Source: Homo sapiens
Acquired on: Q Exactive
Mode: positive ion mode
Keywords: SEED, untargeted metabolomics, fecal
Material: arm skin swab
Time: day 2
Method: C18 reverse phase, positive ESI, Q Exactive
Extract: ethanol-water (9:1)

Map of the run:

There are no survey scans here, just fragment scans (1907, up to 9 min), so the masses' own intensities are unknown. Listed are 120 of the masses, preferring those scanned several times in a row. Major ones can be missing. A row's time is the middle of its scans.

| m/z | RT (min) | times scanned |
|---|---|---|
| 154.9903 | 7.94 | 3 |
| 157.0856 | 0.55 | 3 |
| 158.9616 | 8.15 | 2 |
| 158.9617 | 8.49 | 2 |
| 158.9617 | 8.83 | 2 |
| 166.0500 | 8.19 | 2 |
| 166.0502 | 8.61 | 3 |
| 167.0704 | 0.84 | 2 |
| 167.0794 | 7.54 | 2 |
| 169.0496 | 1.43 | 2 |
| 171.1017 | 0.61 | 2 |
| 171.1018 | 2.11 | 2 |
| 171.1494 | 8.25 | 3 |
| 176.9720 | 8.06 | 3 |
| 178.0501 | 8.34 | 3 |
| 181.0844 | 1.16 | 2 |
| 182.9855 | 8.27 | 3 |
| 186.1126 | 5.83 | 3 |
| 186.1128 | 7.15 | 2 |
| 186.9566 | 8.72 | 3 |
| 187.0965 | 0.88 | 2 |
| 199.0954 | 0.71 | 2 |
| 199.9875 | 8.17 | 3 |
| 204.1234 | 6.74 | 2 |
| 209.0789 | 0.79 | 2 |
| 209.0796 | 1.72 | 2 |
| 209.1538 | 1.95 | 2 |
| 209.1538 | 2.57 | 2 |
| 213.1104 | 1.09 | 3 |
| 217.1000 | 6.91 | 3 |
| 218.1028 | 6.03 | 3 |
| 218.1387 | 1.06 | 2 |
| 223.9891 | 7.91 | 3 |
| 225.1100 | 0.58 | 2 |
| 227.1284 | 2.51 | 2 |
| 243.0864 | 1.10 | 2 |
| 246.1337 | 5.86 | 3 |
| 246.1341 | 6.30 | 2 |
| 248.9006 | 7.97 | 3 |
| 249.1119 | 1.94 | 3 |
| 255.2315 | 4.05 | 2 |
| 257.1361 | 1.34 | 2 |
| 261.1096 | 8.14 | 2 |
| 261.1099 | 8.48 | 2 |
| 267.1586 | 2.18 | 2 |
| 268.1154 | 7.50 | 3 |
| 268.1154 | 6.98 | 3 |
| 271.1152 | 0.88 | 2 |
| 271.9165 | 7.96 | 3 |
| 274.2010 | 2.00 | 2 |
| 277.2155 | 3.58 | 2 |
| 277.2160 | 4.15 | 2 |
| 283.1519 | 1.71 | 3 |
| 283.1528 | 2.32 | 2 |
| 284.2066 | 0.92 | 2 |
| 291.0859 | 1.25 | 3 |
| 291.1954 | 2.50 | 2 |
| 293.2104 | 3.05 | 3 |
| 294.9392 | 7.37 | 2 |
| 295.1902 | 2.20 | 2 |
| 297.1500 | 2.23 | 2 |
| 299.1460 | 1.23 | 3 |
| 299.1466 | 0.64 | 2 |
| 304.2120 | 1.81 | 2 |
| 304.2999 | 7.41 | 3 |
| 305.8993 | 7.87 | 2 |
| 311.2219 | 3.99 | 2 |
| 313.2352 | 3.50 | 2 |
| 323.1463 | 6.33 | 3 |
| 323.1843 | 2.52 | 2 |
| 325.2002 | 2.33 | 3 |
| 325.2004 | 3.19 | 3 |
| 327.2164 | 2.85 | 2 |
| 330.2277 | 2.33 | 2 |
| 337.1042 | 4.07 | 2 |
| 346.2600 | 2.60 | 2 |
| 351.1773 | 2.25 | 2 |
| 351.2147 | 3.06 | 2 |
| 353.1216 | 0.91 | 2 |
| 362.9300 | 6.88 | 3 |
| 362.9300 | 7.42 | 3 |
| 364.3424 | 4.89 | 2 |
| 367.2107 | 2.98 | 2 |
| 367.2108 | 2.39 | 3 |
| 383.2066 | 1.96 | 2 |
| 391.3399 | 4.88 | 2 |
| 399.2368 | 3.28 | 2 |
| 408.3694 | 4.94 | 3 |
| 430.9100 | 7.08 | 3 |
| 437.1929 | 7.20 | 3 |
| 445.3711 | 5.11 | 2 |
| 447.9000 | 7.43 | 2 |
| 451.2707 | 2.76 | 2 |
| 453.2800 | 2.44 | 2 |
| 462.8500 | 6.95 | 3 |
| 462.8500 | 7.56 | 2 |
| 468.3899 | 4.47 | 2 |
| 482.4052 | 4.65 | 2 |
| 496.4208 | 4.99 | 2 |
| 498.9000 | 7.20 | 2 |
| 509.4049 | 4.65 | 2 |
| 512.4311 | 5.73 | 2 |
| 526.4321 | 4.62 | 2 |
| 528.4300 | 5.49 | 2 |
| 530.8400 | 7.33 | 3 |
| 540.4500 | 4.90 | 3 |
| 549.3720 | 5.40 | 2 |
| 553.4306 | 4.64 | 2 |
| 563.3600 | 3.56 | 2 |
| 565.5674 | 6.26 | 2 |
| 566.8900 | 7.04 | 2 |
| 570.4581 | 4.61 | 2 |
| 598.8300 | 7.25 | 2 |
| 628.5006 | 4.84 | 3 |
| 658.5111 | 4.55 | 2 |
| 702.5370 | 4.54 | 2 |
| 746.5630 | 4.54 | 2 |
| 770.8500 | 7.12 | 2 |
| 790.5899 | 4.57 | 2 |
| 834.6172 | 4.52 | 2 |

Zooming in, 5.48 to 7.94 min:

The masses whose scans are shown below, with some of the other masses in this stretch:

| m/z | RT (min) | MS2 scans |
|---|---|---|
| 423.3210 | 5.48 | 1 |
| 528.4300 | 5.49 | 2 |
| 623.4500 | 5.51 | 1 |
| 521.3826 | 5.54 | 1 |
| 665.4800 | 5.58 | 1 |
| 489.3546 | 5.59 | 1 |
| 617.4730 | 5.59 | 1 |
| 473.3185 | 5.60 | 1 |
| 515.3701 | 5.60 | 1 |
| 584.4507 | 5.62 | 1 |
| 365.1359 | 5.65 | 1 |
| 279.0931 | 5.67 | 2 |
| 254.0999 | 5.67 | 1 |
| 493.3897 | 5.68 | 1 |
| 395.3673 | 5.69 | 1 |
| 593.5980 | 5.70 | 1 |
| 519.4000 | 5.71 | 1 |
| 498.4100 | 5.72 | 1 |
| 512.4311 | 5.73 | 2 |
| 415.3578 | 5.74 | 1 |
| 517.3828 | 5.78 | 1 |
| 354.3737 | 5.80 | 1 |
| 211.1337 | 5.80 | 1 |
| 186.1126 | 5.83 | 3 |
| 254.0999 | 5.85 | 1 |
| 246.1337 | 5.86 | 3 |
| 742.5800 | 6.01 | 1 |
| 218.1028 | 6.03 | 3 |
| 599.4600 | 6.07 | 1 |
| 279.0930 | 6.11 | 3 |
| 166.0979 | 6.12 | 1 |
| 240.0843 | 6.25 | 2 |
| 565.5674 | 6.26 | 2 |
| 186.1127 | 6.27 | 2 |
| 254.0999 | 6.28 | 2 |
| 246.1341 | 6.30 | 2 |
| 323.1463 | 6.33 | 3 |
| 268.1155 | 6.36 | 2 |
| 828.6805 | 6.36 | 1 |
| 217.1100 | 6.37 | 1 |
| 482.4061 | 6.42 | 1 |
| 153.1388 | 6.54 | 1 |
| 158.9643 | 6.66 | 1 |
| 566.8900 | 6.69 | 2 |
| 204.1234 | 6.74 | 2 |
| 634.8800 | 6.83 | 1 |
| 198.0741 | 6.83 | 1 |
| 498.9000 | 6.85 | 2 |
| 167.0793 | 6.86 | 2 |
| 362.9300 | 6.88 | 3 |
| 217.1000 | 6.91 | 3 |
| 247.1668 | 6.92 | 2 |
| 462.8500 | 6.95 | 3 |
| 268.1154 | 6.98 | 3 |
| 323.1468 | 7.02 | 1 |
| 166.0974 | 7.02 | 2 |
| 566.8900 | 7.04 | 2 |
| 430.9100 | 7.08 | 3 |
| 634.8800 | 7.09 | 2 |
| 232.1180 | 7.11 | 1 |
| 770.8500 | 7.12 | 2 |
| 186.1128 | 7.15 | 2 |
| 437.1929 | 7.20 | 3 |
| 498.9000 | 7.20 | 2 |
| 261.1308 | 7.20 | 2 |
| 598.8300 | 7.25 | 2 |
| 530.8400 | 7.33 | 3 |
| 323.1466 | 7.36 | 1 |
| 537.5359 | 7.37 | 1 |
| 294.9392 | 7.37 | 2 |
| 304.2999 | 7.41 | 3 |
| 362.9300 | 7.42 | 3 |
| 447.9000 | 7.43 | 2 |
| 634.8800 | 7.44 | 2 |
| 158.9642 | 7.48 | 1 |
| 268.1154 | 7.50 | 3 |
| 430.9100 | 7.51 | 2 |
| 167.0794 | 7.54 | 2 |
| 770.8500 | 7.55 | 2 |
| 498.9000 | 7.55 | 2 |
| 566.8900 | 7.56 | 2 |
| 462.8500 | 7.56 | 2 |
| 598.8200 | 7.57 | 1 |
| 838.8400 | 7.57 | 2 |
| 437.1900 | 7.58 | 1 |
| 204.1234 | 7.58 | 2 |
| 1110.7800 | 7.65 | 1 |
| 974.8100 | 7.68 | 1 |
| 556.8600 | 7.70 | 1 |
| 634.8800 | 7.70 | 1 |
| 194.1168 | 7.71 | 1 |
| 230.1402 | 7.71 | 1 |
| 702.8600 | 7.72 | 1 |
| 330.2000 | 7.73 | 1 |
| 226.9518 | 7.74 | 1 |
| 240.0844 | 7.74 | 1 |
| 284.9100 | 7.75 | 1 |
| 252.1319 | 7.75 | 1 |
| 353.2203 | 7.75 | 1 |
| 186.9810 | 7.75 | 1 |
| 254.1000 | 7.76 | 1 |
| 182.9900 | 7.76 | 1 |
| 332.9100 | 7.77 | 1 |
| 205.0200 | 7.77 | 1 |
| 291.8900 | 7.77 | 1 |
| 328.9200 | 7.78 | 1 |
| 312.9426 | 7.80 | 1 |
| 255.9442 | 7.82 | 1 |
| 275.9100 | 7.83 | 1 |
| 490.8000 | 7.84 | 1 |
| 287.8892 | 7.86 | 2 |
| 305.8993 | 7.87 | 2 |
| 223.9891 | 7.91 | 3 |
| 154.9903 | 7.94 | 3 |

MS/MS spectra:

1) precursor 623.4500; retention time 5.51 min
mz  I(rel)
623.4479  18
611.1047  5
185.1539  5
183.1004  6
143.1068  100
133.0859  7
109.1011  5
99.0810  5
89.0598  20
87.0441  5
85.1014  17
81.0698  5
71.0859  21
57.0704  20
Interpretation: Candidate ion formulas, none certain: C36H63O8+, score 0.51. The first would be C36H62O8 as [M+H]+. Under C36H63O8+: assigned ions: 143.1068 C8H15O2+, 71.0859 C5H11+, 57.0704 C4H9+.

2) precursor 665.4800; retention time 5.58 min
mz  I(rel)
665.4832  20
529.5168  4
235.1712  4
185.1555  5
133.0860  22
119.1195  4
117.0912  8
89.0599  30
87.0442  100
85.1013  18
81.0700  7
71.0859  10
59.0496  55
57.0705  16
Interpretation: Small ions: 89.0599 C4H9O2+, 87.0442 C4H7O2+, 85.1013 C6H13+, 59.0496 C3H7O+, 57.0705 C4H9+. Commonly read as 89.0599 (polyethylene glycol unit), though other structures fit. Candidate ion formulas, none certain: C35H69O11+, score 0.17.

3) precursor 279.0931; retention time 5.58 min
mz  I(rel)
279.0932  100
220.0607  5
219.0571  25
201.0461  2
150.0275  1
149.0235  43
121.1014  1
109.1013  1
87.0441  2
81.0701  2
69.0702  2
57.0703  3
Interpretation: Ion formula probably C18H16OP+.

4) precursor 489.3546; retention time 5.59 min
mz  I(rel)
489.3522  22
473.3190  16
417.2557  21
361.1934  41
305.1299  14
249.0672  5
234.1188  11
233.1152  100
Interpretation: Ion C28H50NaO5+, likely [M+Na]+ of C28H50O5; structure open.

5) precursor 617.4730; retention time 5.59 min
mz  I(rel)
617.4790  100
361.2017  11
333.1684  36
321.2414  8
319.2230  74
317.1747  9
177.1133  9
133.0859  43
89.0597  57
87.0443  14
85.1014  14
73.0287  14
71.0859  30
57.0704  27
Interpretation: Ion formula probably C33H65N2O8+. This ion alone may not settle the call.

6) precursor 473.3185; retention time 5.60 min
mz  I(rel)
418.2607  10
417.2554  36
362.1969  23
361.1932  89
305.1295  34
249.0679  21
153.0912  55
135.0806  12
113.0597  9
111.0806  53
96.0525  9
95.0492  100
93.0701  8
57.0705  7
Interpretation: Precursor loses C4H8 to 417.2554. Ion formula probably C29H46O3P+. This scan alone may not settle the call.

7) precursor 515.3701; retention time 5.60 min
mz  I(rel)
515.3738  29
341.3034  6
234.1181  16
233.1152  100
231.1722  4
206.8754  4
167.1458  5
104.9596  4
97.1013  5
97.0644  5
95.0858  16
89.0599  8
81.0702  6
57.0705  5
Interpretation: Ion C30H52NaO5+, likely [M+Na]+ of C30H52O5; structure open.

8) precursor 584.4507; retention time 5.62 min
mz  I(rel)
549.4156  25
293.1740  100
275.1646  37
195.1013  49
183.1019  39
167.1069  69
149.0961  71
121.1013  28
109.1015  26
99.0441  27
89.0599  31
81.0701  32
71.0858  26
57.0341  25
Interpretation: Precursor loses H2O + NH3 to 549.4156. Assigned product ions: 293.1740 C17H25O4+, 195.1013 C11H15O3+, 167.1069 C10H15O2+, 149.0961 C10H13O+. Ion formula probably C33H62NO7+.

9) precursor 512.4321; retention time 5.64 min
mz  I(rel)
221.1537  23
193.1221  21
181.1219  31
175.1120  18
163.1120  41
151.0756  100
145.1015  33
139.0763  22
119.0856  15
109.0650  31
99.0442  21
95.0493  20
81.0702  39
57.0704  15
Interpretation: Assigned ions: 163.1120 C11H15O+, 151.0756 C9H11O2+. Ion C30H58NO5+, likely [M+NH4]+ of C30H54O5; structure open.

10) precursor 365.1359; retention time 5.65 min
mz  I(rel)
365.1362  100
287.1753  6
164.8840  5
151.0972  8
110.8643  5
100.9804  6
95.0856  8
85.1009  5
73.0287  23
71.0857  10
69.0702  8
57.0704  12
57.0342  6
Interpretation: [M+Na]+ of C20H22O5; best candidate, uncertain: Di(propylene glycol) dibenzoate, CC(COCC(C)OC(=O)c1ccccc1)OC(=O)c1ccccc1. This ion alone may not settle the call.

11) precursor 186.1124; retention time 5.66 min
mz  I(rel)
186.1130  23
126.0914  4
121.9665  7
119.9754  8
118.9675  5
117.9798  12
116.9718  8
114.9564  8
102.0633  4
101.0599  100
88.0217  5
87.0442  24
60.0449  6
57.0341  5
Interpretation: Ion formula probably C9H16NO3+.

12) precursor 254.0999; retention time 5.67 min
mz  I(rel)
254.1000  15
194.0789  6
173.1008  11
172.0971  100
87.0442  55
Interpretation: Fragments: 172.0971 C8H14NO3+, 87.0442 C4H7O2+. [M+Na]+ of C10H17NO5; best candidate, uncertain: 2-[acetyl(2-acetyloxyethyl)amino]ethyl acetate, CC(=O)OCCN(CCOC(C)=O)C(C)=O. Likely class: Carboxylic acids and derivatives.
Possible structures for C10H17NO5 [M+Na]+ (probability):
- 0.65 2-[acetyl(2-acetyloxyethyl)amino]ethyl acetate, CC(=O)OCCN(CCOC(C)=O)C(C)=O
- 0.35 not listed

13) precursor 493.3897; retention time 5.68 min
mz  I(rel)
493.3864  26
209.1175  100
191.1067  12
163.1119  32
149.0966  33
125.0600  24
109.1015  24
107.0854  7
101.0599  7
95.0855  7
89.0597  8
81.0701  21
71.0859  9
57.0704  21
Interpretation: Elutes with scan 7, and together they fit one molecule, C30H52O5, as [M+Na]+ there and [M+H]+ here. The ion is then C30H53O5+.

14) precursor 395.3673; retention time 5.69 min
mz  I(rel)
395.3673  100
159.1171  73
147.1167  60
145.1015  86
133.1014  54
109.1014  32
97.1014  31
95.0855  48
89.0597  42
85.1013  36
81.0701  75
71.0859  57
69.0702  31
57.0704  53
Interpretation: Assigned ions: 145.1015 C11H13+, 81.0701 C6H9+. Ion C29H47+, likely [M+H-2H2O]+ of C29H50O2; structure open. Likely class: Steroids and steroid derivatives.

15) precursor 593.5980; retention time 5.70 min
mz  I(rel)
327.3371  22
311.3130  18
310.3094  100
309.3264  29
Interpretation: [M+H]+ of C38H76N2O2; probably CCCCCCCCCCCCCCCCCC(=O)NCCNC(=O)CCCCCCCCCCCCCCCCC or a near isomer. Likely class: Fatty Acyls.

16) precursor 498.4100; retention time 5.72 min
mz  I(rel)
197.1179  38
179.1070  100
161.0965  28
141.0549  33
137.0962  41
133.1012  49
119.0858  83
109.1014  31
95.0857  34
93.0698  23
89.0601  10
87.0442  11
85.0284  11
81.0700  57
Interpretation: Small ions: 133.1012 C10H13+, 119.0858 C9H11+, 109.1014 C8H13+, 95.0857 C7H11+, 81.0700 C6H9+.

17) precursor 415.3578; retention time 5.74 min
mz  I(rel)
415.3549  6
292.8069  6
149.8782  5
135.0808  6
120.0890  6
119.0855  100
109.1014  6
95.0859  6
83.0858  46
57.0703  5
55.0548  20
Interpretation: Ion C28H47O2+, likely [M+H]+ of C28H46O2; structure open. Likely class: Steroids and steroid derivatives.
Possible structures for C28H46O2 [M+H]+ (probability):
- 0.13 7-Ketocampesterol, CC(C)C(C)CCC(C)C1CCC2C3C(=O)C=C4CC(O)CCC4(C)C3CCC12C
- 0.09 CCC(CCCC1CCC2C3C(=O)C=C4CC(O)CCC4(C)C3CCC12C)C(C)C
- 0.05 CC(CCCC(C)(C)C)C1CCC2C3C(=O)C=C4CC(O)CCC4(C)C3CCC12C
- 0.03 CC(C)C(C)CCC(C)C1CCC2C3C(=O)C(=O)C4CCCCC4(C)C3CCC12C
- 0.70 not listed

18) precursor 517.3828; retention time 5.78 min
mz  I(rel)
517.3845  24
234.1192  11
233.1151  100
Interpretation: Comes out with scan 9, and together they fit one molecule, C30H54O5, as [M+NH4]+ there and [M+Na]+ here. So this ion is probably C30H54NaO5+.

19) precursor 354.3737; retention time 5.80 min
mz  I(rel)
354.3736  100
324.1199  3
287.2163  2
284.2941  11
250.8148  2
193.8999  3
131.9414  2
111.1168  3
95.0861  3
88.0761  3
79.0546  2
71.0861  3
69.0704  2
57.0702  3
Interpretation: Assigned ions: 284.2941 C18H38NO+, 111.1168 C8H15+, 95.0861 C7H11+, 88.0761 C4H10NO+, 71.0861 C5H11+, 57.0702 C4H9+. Ion C23H48NO+, likely [M+H]+ of C23H47NO; structure open.
Possible structures for C23H47NO [M+H]+ (probability):
- 0.08 amylamine-C18:0, CCCCCCCCCCCCCCCCCC(=O)NCCCCC
- 0.06 N-(3-methylbutan-2-yl)octadecanamide, CCCCCCCCCCCCCCCCCC(=O)NC(C)C(C)C
- 0.06 N-(3-methylbutyl)octadecanamide, CCCCCCCCCCCCCCCCCC(=O)NCCC(C)C
- 0.04 N-pentan-3-yloctadecanamide, CCCCCCCCCCCCCCCCCC(=O)NC(CC)CC
- 0.76 not listed

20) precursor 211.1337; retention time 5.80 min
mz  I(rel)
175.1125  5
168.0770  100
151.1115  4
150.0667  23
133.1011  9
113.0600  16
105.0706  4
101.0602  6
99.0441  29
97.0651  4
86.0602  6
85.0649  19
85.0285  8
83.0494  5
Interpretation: Ion C12H19O3+, likely [M+H]+ of C12H18O3; structure open.

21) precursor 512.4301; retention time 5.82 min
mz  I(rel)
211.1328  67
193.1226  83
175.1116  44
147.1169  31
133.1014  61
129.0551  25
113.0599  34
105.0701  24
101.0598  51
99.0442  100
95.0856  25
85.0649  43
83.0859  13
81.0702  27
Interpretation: Assigned ions: 193.1226 C12H17O2+, 99.0442 C5H7O2+. Ion C30H58NO5+, likely [M+NH4]+ of C30H54O5; structure open.

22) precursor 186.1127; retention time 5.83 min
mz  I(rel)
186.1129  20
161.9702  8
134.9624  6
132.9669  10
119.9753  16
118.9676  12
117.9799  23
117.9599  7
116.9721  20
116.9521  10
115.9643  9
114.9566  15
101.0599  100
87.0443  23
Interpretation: Peaks explained: 101.0599 C5H9O2+, 87.0443 C4H7O2+. Ion formula probably C9H16NO3+.

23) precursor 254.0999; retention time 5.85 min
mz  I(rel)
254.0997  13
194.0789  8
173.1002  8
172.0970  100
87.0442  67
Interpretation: [M+Na]+ of C10H17NO5; best candidate, uncertain: 2-[acetyl(2-acetyloxyethyl)amino]ethyl acetate, CC(=O)OCCN(CCOC(C)=O)C(C)=O. Likely class: Carboxylic acids and derivatives.
Possible structures for C10H17NO5 [M+Na]+ (probability):
- 0.65 2-[acetyl(2-acetyloxyethyl)amino]ethyl acetate, CC(=O)OCCN(CCOC(C)=O)C(C)=O
- 0.35 not listed

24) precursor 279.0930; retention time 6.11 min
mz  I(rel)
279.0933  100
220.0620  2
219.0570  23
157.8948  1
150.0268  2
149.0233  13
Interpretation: Ion formula probably C18H16OP+. This scan alone may not settle the call.

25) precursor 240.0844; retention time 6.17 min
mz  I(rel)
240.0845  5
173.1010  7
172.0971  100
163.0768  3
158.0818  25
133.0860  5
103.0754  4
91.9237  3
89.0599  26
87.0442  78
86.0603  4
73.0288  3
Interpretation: Ion C9H15NNaO5+, likely [M+Na]+ of C9H15NO5; structure open. This ion alone may not settle the call.

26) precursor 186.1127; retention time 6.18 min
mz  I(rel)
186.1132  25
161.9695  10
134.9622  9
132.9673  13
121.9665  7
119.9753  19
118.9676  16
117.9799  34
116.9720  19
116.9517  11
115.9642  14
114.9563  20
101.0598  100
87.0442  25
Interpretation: Ion formula probably C9H16NO3+. Some main peaks are unassigned, so the spectrum may be mixed.

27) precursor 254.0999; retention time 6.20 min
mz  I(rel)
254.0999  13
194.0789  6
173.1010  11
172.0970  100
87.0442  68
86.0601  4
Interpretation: [M+Na]+ of C10H17NO5; best candidate, uncertain: 2-[acetyl(2-acetyloxyethyl)amino]ethyl acetate, CC(=O)OCCN(CCOC(C)=O)C(C)=O.
Possible structures for C10H17NO5 [M+Na]+ (probability):
- 0.65 2-[acetyl(2-acetyloxyethyl)amino]ethyl acetate, CC(=O)OCCN(CCOC(C)=O)C(C)=O
- 0.35 not listed

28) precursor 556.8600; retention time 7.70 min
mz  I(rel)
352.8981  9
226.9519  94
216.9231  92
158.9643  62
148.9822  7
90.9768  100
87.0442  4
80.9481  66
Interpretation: Reads as inorganic or metal-containing ion.

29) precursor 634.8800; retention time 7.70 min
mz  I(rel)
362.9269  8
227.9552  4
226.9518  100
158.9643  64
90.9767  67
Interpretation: Reads as salt cluster ion.

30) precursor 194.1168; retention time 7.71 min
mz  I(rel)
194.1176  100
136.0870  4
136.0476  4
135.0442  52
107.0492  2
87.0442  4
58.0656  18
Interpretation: Precursor loses C3H9N to 135.0442. Fragment formulas: 135.0442 C8H7O2+, 87.0442 C4H7O2+, 58.0656 C3H8N+. Tentatively (4-carboxyphenyl)methyl-trimethylazanium, C[N+](C)(C)Cc1ccc(C(=O)O)cc1 or a related isomer (C11H16NO2, [M]+).
Possible structures for C11H16NO2 [M]+ (probability):
- 0.34 (4-carboxyphenyl)methyl-trimethylazanium, C[N+](C)(C)Cc1ccc(C(=O)O)cc1
- 0.06 (3-carboxyphenyl)methyl-trimethylazanium, C[N+](C)(C)Cc1cccc(C(=O)O)c1
- 0.60 not listed

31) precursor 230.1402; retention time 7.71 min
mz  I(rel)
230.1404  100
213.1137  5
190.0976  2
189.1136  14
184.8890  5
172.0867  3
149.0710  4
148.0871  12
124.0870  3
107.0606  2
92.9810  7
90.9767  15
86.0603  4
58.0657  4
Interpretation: Precursor loses NH3 to 213.1137. Composition C12H16N5+; not identified further. Likely class: Diazines.

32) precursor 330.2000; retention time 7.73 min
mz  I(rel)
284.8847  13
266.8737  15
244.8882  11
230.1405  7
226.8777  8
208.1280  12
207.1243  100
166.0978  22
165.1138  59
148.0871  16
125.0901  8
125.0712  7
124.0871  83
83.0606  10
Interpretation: Small ions: 83.0606 C4H7N2+.

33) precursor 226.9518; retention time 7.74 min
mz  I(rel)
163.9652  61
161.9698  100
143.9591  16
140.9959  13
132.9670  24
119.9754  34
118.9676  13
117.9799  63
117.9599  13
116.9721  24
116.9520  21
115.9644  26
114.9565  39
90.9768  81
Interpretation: Reads as salt cluster ion.

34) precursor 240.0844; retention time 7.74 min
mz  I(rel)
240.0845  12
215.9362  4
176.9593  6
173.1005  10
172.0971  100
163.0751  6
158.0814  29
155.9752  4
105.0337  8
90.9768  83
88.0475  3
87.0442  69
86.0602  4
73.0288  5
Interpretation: Ion formula probably C9H15NNaO5+. This ion alone may not settle the call.

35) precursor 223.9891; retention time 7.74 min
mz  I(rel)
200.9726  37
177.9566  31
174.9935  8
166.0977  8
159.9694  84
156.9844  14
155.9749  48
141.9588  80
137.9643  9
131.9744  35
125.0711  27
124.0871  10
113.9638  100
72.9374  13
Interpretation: Reads as inorganic or metal-containing ion.

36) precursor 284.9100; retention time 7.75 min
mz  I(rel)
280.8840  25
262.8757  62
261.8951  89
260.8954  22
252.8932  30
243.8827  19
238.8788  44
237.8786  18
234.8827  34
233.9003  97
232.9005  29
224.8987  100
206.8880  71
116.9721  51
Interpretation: Reads as inorganic or metal-containing ion.

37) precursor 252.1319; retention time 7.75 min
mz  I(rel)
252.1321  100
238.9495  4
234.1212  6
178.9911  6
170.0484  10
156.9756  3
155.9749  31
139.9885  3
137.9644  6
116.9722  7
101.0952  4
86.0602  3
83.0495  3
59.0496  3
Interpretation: Precursor loses H2O to 234.1212. Small ions: 86.0602 C4H8NO+, 59.0496 C3H7O+.

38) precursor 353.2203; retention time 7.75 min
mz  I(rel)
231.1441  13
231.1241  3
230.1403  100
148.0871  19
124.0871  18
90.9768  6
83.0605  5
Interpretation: Reads as magnesium adduct ion (MgC13H35N3O4S+).

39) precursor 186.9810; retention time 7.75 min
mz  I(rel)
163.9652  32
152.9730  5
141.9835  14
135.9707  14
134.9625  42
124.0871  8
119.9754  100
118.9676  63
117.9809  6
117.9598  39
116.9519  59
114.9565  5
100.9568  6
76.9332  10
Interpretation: Reads as inorganic or metal-containing ion.

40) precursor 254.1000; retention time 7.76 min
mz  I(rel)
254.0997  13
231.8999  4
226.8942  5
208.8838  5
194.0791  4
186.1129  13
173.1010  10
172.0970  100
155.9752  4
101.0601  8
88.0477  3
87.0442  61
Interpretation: Fragments: 186.1129 C9H16NO3+, 172.0970 C8H14NO3+, 101.0601 C5H9O2+, 87.0442 C4H7O2+. [M+Na]+ of C10H17NO5; best candidate, uncertain: 2-[acetyl(2-acetyloxyethyl)amino]ethyl acetate, CC(=O)OCCN(CCOC(C)=O)C(C)=O.
Possible structures for C10H17NO5 [M+Na]+ (probability):
- 0.64 2-[acetyl(2-acetyloxyethyl)amino]ethyl acetate, CC(=O)OCCN(CCOC(C)=O)C(C)=O
- 0.36 not listed

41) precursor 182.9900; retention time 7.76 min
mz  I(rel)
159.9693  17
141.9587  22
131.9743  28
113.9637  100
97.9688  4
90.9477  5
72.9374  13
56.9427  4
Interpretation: Reads as inorganic or metal-containing ion.

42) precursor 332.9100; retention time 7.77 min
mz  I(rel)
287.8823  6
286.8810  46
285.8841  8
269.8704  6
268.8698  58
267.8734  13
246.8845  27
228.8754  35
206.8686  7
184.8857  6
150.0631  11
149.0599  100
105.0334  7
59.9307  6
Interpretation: Reads as inorganic or metal-containing ion.

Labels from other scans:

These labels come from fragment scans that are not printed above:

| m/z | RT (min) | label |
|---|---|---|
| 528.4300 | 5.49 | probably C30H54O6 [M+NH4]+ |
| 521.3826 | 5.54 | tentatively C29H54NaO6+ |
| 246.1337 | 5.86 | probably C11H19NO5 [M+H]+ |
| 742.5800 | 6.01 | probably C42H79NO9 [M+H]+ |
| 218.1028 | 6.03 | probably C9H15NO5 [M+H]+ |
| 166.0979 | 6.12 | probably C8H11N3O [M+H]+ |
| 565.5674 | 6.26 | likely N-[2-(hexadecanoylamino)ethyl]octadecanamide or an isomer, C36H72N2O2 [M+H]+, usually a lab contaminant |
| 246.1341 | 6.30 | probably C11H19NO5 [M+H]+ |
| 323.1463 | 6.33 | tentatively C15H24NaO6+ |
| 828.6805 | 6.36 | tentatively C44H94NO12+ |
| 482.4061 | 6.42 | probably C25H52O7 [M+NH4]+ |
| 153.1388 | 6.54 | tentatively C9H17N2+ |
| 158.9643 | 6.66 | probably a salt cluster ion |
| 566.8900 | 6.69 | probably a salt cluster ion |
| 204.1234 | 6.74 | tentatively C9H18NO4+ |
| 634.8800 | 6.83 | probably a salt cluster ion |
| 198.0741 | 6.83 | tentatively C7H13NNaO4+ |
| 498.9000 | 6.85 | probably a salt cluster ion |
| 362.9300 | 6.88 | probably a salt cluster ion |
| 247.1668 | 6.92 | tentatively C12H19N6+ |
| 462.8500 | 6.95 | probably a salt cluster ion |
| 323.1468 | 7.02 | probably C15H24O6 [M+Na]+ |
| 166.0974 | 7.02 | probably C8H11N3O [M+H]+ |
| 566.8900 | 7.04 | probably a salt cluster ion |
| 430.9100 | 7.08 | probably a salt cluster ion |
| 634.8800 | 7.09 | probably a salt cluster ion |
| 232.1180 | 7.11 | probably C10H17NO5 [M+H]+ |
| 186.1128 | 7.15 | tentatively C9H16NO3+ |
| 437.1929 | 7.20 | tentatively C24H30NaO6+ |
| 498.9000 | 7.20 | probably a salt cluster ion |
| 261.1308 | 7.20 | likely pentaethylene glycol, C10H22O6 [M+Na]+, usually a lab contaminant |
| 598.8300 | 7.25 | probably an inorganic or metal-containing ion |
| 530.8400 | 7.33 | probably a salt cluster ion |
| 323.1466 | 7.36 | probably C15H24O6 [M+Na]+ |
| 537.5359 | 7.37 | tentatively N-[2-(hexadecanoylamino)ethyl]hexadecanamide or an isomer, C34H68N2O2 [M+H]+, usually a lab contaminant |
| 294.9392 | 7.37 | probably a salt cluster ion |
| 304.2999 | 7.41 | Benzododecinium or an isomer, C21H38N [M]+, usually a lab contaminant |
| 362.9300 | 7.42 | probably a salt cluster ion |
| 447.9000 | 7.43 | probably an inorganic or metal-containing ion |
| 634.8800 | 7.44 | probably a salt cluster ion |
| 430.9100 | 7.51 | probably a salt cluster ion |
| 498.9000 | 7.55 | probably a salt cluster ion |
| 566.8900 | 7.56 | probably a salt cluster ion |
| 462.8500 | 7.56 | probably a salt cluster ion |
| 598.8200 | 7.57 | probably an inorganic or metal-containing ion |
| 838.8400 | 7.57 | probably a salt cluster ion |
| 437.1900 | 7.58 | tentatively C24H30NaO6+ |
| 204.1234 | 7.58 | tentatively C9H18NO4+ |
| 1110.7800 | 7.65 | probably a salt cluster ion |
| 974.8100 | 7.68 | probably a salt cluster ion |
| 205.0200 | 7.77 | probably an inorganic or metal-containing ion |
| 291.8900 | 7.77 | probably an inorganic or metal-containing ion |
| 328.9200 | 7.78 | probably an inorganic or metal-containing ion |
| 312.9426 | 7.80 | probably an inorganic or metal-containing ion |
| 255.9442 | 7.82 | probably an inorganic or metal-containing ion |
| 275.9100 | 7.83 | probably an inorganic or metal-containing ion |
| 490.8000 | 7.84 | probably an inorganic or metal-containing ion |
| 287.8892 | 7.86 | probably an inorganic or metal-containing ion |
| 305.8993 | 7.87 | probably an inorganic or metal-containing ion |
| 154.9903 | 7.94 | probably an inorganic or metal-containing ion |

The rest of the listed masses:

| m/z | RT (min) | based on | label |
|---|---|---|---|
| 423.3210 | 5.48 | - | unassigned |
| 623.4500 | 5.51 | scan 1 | unassigned |
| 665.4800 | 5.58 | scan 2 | unassigned |
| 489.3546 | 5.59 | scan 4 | probably C28H50O5 [M+Na]+ |
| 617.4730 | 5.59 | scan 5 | tentatively C33H65N2O8+ |
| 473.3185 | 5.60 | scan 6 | tentatively C29H46O3P+ |
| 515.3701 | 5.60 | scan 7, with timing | probably [M+Na]+ of the molecule that gives 493.3897 (C30H52O5) |
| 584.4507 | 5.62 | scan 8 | tentatively C33H62NO7+ |
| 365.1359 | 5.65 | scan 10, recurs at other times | tentatively Di(propylene glycol) dibenzoate, C20H22O5 [M+Na]+, usually a lab contaminant (perhaps background, or a peak's tail) |
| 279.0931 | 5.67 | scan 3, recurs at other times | tentatively C18H16OP+ (perhaps background, or a peak's tail) |
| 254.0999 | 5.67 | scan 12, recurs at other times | tentatively 2-[acetyl(2-acetyloxyethyl)amino]ethyl acetate, C10H17NO5 [M+Na]+, usually a lab contaminant (perhaps background, or a peak's tail) |
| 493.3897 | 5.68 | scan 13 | probably C30H52O5 [M+H]+ |
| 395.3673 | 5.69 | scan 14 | probably C29H50O2 [M+H-2H2O]+ |
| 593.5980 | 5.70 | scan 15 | likely CCCCCCCCCCCCCCCCCC(=O)NCCNC(=O)CCCCCCCCCCCCCCCCC or an isomer, C38H76N2O2 [M+H]+, usually a lab contaminant |
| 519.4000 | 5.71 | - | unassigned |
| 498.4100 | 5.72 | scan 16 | unassigned |
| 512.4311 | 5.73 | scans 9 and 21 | probably C30H54O5 [M+NH4]+ |
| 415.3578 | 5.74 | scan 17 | probably C28H46O2 [M+H]+ |
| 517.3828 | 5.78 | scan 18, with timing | probably [M+Na]+ of the molecule that gives 512.4311 (C30H54O5) |
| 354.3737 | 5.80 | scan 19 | probably C23H47NO [M+H]+ |
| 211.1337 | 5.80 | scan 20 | probably C12H18O3 [M+H]+ |
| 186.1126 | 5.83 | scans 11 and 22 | tentatively C9H16NO3+ |
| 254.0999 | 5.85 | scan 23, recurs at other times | tentatively 2-[acetyl(2-acetyloxyethyl)amino]ethyl acetate, C10H17NO5 [M+Na]+, usually a lab contaminant (perhaps background, or a peak's tail) |
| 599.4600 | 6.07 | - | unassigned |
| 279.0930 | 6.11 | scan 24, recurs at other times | tentatively C18H16OP+ (perhaps background, or a peak's tail) |
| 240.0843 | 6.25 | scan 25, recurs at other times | probably C9H15NO5 [M+Na]+ (perhaps background, or a peak's tail) |
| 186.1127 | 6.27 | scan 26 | tentatively C9H16NO3+ (the spectrum may be mixed) |
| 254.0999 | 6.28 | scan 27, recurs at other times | tentatively 2-[acetyl(2-acetyloxyethyl)amino]ethyl acetate, C10H17NO5 [M+Na]+, usually a lab contaminant (perhaps background, or a peak's tail) |
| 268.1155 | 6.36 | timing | probably [M+Na]+ of the molecule that gives 246.1341 (C11H19NO5) |
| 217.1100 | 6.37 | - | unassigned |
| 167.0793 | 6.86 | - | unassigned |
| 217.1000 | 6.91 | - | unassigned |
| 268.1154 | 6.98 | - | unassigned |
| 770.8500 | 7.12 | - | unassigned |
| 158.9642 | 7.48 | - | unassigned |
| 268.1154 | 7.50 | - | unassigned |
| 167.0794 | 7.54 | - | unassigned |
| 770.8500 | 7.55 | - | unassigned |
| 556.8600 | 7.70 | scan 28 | probably an inorganic or metal-containing ion |
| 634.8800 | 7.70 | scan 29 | probably a salt cluster ion |
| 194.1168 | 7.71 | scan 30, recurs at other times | tentatively (4-carboxyphenyl)methyl-trimethylazanium or an isomer, C11H16NO2 [M]+, usually a lab contaminant (perhaps background, or a peak's tail) |
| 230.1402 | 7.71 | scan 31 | C12H16N5+ |
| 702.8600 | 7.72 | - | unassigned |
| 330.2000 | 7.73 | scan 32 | unassigned |
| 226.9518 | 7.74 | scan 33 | probably a salt cluster ion |
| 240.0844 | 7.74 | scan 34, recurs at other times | tentatively C9H15NNaO5+ (perhaps background, or a peak's tail) |
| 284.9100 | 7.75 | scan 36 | probably an inorganic or metal-containing ion |
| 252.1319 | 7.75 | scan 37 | unassigned |
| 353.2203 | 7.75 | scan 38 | probably a magnesium adduct ion |
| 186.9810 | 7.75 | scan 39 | probably an inorganic or metal-containing ion |
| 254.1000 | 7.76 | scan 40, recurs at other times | tentatively 2-[acetyl(2-acetyloxyethyl)amino]ethyl acetate, C10H17NO5 [M+Na]+, usually a lab contaminant (perhaps background, or a peak's tail) |
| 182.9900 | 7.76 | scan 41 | probably an inorganic or metal-containing ion |
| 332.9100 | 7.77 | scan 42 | probably an inorganic or metal-containing ion |
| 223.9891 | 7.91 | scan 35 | probably an inorganic or metal-containing ion |

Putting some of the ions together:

- At 5.68 min, 2 masses probably come from one molecule, C30H52O5: 493.3897 [M+H]+ and 515.3701 [M+Na]+.
- At 5.73 min, 2 masses probably come from one molecule, C30H54O5: 512.4311 [M+NH4]+ and 517.3828 [M+Na]+.
- At 6.30 min, 2 masses probably come from one molecule, C11H19NO5: 246.1341 [M+H]+ and 268.1155 [M+Na]+.